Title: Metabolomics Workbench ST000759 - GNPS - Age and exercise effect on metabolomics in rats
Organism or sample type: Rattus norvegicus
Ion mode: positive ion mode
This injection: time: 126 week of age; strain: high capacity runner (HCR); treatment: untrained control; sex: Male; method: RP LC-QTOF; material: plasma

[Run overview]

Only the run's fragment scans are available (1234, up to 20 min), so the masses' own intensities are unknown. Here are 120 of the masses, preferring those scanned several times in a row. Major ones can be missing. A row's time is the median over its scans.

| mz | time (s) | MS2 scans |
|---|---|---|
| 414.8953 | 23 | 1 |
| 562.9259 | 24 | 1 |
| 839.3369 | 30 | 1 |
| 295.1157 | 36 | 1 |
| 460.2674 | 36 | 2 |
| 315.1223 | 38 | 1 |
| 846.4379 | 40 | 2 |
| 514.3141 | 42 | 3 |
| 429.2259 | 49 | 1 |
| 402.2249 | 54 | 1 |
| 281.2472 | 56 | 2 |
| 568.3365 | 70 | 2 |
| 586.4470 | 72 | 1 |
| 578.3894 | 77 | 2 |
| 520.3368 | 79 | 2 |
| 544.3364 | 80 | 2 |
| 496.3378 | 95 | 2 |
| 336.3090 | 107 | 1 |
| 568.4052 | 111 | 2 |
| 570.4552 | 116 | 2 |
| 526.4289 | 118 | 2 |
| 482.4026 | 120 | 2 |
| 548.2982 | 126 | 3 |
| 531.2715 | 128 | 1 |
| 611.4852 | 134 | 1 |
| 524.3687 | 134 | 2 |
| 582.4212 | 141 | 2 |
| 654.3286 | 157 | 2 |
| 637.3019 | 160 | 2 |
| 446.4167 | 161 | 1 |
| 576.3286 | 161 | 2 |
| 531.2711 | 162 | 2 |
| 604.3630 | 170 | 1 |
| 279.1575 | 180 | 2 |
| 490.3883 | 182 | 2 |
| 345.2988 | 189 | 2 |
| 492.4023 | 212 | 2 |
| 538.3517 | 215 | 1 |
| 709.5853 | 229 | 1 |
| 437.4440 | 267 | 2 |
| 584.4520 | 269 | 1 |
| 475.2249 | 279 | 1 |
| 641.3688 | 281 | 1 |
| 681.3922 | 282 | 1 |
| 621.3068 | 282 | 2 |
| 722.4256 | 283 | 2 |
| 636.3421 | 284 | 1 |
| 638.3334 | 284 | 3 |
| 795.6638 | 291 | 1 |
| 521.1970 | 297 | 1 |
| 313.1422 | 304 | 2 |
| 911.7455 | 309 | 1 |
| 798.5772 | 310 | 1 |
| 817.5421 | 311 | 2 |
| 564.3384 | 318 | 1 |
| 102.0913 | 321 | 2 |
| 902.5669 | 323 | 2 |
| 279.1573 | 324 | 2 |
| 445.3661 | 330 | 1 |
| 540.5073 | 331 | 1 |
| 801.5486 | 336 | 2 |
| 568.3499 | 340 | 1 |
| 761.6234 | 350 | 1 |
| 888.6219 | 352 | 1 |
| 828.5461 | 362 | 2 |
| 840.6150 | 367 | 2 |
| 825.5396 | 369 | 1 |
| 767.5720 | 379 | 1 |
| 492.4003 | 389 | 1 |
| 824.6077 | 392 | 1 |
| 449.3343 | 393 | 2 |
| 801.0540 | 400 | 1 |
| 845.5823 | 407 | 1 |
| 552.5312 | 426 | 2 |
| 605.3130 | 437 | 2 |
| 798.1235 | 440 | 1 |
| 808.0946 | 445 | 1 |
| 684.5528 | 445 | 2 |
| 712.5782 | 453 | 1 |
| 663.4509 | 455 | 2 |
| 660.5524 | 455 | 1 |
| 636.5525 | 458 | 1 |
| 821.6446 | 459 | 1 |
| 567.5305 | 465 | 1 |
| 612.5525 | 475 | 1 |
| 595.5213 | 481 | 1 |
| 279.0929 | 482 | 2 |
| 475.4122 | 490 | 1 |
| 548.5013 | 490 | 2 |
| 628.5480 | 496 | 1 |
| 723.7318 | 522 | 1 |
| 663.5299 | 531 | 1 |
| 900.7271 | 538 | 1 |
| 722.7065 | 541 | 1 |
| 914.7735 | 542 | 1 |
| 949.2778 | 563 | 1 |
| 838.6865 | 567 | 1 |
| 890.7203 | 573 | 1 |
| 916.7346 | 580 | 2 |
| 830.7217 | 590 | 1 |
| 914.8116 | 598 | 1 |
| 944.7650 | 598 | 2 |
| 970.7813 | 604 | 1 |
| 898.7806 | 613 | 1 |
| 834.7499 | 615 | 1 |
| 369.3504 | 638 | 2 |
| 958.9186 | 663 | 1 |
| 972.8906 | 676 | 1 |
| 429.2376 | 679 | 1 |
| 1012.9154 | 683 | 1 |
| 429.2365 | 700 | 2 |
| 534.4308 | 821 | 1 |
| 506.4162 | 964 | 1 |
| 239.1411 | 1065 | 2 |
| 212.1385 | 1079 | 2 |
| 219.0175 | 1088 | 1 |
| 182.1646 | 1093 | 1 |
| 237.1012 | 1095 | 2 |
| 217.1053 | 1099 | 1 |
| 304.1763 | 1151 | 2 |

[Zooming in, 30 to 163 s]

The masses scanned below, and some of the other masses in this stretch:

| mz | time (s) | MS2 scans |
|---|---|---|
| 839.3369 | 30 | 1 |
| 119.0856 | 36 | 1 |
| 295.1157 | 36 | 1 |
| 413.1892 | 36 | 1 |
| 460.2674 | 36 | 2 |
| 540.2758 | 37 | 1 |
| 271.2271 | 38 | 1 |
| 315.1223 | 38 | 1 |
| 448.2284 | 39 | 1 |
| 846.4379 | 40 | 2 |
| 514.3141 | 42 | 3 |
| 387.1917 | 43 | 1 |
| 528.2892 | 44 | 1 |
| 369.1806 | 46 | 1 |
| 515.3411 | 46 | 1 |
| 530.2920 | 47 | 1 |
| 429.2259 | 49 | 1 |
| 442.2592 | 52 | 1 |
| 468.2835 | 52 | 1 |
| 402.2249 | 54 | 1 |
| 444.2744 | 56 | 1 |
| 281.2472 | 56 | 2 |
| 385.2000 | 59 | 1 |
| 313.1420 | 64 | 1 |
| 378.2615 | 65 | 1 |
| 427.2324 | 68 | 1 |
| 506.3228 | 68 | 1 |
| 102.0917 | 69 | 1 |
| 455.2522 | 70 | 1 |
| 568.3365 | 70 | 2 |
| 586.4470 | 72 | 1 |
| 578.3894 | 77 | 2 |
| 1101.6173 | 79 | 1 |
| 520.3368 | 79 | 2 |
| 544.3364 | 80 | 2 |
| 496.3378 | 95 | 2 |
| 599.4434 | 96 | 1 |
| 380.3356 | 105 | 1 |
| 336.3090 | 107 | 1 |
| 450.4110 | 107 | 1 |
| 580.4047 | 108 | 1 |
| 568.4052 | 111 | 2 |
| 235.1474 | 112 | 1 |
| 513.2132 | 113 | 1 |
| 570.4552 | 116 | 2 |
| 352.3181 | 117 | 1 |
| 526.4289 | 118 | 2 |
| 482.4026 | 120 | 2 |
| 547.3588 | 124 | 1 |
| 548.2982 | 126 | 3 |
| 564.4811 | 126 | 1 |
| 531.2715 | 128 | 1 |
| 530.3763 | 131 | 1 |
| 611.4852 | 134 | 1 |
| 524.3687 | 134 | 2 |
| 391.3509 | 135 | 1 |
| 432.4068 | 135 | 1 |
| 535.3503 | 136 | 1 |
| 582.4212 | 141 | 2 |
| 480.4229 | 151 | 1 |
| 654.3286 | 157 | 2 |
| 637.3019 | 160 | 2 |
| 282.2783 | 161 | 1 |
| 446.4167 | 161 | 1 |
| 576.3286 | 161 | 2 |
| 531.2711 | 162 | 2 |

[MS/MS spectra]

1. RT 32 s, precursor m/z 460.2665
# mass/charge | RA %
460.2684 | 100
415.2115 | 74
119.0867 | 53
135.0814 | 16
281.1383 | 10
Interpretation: Fragments: 415.2115 C24H31O6+, 135.0814 C9H11O+, 119.0867 C9H11+. Ion formula probably C26H38NO6+.

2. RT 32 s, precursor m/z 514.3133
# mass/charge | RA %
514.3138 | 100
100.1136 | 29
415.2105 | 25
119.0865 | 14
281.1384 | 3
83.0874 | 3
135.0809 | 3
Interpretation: By mass alone: 135.0809 C9H11O+, 119.0865 C9H11+.

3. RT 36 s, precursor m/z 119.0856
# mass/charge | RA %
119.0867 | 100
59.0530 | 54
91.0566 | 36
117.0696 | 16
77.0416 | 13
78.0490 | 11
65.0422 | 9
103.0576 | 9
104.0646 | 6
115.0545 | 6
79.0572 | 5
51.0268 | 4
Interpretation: The ion is C9H11+. Possibly formed in the source.

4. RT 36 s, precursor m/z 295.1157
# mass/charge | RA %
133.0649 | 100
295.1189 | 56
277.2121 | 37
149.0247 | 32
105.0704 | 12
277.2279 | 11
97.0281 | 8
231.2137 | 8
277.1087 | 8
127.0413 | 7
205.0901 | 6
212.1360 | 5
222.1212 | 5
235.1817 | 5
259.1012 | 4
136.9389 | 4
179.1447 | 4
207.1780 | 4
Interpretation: C15H19O6+; most likely C15H18O6 as [M+H]+. No structure assigned. A better scan would help confirm this.

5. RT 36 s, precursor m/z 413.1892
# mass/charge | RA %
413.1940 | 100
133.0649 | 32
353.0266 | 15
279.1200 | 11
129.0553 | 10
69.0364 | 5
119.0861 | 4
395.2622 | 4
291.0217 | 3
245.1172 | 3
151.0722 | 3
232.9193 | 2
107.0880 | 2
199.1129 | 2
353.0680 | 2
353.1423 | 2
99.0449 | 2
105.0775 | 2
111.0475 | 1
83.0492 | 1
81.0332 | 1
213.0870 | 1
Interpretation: By mass alone: 129.0553 C6H9O3+, 119.0861 C9H11+, 99.0449 C5H7O2+.

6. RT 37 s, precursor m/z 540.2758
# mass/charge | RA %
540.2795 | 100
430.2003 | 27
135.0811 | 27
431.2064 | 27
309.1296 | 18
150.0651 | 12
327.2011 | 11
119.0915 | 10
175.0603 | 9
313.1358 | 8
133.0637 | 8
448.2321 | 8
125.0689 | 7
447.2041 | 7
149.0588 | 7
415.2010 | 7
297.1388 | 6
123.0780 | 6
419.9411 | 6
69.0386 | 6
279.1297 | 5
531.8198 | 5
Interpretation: By mass alone: 135.0811 C9H11O+.

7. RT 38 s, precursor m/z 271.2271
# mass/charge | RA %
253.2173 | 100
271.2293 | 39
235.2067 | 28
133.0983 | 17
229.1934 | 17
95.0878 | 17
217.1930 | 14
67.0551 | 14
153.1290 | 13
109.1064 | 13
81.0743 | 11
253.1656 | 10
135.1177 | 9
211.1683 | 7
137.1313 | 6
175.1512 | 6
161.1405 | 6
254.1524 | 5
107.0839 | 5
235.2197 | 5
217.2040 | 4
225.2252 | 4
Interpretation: C16H31O3+; most likely C16H30O3 as [M+H]+. No structure assigned. A better scan would help confirm this.

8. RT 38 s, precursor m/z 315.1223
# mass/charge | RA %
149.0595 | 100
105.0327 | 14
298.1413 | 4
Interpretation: Tentatively Diethylene glycol dibenzoate, O=C(OCCOCCOC(=O)c1ccccc1)c1ccccc1 (C18H18O5, [M+H]+). A better scan would help confirm this.
Candidates for C18H18O5 [M+H]+, with the chance of each:
  Diethylene glycol dibenzoate, O=C(OCCOCCOC(=O)c1ccccc1)c1ccccc1: 0.53
  none of these: 0.47

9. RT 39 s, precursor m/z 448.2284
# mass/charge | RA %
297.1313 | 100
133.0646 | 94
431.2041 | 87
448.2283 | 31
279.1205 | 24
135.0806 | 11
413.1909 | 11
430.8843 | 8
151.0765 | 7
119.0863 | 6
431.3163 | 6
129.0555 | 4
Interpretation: Tentative formulas, best first: C19H34N3O9+, score 0.36. Neutral losses: NH3 to 431.2041. By mass alone: 151.0765 C9H11O2+, 119.0863 C9H11+.

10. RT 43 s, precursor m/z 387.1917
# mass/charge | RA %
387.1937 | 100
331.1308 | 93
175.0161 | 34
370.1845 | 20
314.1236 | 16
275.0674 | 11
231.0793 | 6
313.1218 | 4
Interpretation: Ion formula probably C21H27N2O5+. A better scan would help confirm this.

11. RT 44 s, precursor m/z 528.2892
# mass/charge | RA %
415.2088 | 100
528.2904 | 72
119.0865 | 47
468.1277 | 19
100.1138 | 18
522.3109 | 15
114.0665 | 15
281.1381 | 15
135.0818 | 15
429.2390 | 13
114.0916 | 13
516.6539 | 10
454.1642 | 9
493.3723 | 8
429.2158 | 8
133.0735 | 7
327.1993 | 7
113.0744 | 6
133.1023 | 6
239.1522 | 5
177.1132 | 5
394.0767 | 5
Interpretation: By mass alone: 133.1023 C10H13+, 119.0865 C9H11+.

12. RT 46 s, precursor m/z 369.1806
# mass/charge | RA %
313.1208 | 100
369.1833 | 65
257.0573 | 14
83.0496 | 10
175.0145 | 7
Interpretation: Neutral losses: C4H8 to 313.1208. By mass alone: 83.0496 C5H7O+.

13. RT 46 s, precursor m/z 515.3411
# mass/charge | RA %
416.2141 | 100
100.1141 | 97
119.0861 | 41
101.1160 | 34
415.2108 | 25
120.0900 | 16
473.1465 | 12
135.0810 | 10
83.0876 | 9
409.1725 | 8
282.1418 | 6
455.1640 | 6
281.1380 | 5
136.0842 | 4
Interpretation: By mass alone: 135.0810 C9H11O+, 119.0861 C9H11+.

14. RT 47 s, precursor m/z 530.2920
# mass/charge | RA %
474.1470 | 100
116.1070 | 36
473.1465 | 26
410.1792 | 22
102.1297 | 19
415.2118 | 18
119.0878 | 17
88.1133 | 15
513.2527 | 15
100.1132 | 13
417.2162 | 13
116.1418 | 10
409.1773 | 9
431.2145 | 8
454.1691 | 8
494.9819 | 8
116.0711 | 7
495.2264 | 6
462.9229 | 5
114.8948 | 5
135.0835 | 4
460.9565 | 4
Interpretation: By mass alone: 116.0711 C5H10NO2+, 100.1132 C6H14N+.

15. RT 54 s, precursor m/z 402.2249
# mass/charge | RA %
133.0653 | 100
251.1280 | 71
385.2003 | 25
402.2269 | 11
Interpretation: Assigned ions: 385.2003 C23H29O5+, 251.1280 C14H19O4+, 133.0653 C9H9O+. Ion formula probably C23H32NO5+.

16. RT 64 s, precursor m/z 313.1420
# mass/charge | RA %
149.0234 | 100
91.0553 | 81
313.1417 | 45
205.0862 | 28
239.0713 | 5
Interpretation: Fragments: 239.0713 C15H11O3+, 205.0862 C12H13O3+, 149.0234 C8H5O3+, 91.0553 C7H7+. The ion is C19H21O4+. Likely class: Benzene and substituted derivatives. Possibly formed in the source.

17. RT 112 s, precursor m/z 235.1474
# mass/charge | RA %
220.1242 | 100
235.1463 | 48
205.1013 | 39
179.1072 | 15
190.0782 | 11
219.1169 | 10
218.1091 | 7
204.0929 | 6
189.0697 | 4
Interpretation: Assigned product ions: 219.1169 C17H15+, 205.1013 C16H13+. Ion formula probably C18H19+.

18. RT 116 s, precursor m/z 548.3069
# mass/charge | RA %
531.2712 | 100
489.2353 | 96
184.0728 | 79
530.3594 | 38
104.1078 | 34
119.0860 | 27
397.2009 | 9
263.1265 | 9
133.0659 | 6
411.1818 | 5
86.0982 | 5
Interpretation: Neutral losses: C3H9N to 489.2353. By mass alone: 119.0860 C9H11+, 104.1078 C5H14NO+. Often a marker: 104.1078 (choline); isomers are possible.

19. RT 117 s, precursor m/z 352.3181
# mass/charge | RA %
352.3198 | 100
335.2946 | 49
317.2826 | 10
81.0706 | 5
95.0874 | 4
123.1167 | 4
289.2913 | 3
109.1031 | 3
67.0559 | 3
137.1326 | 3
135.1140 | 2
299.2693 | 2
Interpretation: Ion formula probably C22H42NO2+. A better scan would help confirm this.

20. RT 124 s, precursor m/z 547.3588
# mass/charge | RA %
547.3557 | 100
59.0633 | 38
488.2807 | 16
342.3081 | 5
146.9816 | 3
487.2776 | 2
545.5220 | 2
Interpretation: Ion formula probably C27H56KO8+. This ion alone may not settle the call.

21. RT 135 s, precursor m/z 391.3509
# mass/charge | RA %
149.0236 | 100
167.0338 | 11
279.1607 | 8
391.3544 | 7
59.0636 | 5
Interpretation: The ion is C21H47N2O4+. This ion alone may not settle the call.

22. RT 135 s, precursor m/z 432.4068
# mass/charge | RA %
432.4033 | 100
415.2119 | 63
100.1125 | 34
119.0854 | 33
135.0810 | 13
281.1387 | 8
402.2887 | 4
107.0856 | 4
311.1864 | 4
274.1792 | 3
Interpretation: By mass alone: 135.0810 C9H11O+, 119.0854 C9H11+, 107.0856 C8H11+, 100.1125 C6H14N+.

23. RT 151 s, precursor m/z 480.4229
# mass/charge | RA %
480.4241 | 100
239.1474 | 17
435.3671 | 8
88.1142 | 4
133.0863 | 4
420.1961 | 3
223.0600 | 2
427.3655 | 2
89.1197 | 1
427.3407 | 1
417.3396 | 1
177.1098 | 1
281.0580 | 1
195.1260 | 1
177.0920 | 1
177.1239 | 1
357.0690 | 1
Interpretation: The ion is C26H58NO6+. A better scan would help confirm this.

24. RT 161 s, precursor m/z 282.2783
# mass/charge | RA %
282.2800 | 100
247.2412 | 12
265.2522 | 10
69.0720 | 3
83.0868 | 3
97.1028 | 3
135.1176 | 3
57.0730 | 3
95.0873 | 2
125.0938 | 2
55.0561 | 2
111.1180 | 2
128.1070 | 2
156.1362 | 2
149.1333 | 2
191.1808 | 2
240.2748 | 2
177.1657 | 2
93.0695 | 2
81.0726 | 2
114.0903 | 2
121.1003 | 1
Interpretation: Peaks explained: 265.2522 C18H33O+, 247.2412 C18H31+. [M+H]+ of FA 18:1 amide, C18H35NO.

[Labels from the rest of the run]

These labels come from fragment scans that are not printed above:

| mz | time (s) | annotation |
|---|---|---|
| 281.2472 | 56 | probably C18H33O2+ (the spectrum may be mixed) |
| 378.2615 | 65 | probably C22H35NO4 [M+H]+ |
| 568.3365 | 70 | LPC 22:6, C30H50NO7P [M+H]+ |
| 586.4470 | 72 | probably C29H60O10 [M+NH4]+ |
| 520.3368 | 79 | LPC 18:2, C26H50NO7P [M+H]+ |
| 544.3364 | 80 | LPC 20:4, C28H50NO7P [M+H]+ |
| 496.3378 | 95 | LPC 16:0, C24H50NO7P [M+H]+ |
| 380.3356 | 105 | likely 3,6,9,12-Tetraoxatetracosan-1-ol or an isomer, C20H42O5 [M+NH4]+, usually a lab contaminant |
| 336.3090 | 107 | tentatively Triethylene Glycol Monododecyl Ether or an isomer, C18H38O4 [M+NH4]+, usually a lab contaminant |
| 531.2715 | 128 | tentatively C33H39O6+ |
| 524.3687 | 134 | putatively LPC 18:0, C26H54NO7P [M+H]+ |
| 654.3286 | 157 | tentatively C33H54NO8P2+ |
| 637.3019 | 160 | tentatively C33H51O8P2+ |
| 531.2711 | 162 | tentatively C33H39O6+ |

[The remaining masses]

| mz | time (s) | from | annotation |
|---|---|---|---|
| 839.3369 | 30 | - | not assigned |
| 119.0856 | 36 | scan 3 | probably C9H11+ |
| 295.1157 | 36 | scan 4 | probably C15H18O6 [M+H]+ |
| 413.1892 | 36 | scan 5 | not assigned |
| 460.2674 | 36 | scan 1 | tentatively C26H38NO6+ |
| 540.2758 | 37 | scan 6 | not assigned |
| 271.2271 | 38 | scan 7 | probably C16H30O3 [M+H]+ |
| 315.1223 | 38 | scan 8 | tentatively Diethylene glycol dibenzoate, C18H18O5 [M+H]+, usually a lab contaminant |
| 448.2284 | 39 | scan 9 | not assigned |
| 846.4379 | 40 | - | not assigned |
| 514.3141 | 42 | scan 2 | not assigned |
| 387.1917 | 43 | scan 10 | tentatively C21H27N2O5+ |
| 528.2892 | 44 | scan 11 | not assigned |
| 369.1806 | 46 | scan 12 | not assigned |
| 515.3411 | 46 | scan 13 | not assigned |
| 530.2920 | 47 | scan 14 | not assigned |
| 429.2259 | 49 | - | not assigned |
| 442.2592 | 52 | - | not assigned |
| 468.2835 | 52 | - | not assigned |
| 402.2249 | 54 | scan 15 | tentatively C23H32NO5+ |
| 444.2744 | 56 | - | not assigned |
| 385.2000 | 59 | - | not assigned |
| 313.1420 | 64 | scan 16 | C19H21O4+ |
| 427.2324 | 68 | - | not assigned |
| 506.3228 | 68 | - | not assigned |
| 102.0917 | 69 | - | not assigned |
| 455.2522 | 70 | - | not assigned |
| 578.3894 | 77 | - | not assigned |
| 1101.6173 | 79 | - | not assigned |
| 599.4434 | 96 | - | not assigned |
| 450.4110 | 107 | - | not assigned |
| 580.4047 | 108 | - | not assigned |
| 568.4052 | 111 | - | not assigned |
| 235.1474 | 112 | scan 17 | tentatively C18H19+ |
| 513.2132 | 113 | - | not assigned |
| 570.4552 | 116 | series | likely an ethoxylated polymer, in a series 44.026 Da apart in neutral mass |
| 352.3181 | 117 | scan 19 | tentatively C22H42NO2+ |
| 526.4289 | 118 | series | likely an ethoxylated polymer, in a series 44.026 Da apart in neutral mass |
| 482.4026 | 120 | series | likely an ethoxylated polymer, in a series 44.026 Da apart in neutral mass |
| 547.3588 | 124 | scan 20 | tentatively C27H56KO8+ |
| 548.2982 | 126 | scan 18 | not assigned |
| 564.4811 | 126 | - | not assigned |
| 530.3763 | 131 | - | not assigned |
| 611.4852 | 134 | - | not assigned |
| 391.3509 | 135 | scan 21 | probably C21H47N2O4+ |
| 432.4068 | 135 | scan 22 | not assigned |
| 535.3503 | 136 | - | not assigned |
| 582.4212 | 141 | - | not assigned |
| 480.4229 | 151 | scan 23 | probably C26H58NO6+ |
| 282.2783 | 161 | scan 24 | FA 18:1 amide, C18H35NO [M+H]+, usually a lab contaminant |
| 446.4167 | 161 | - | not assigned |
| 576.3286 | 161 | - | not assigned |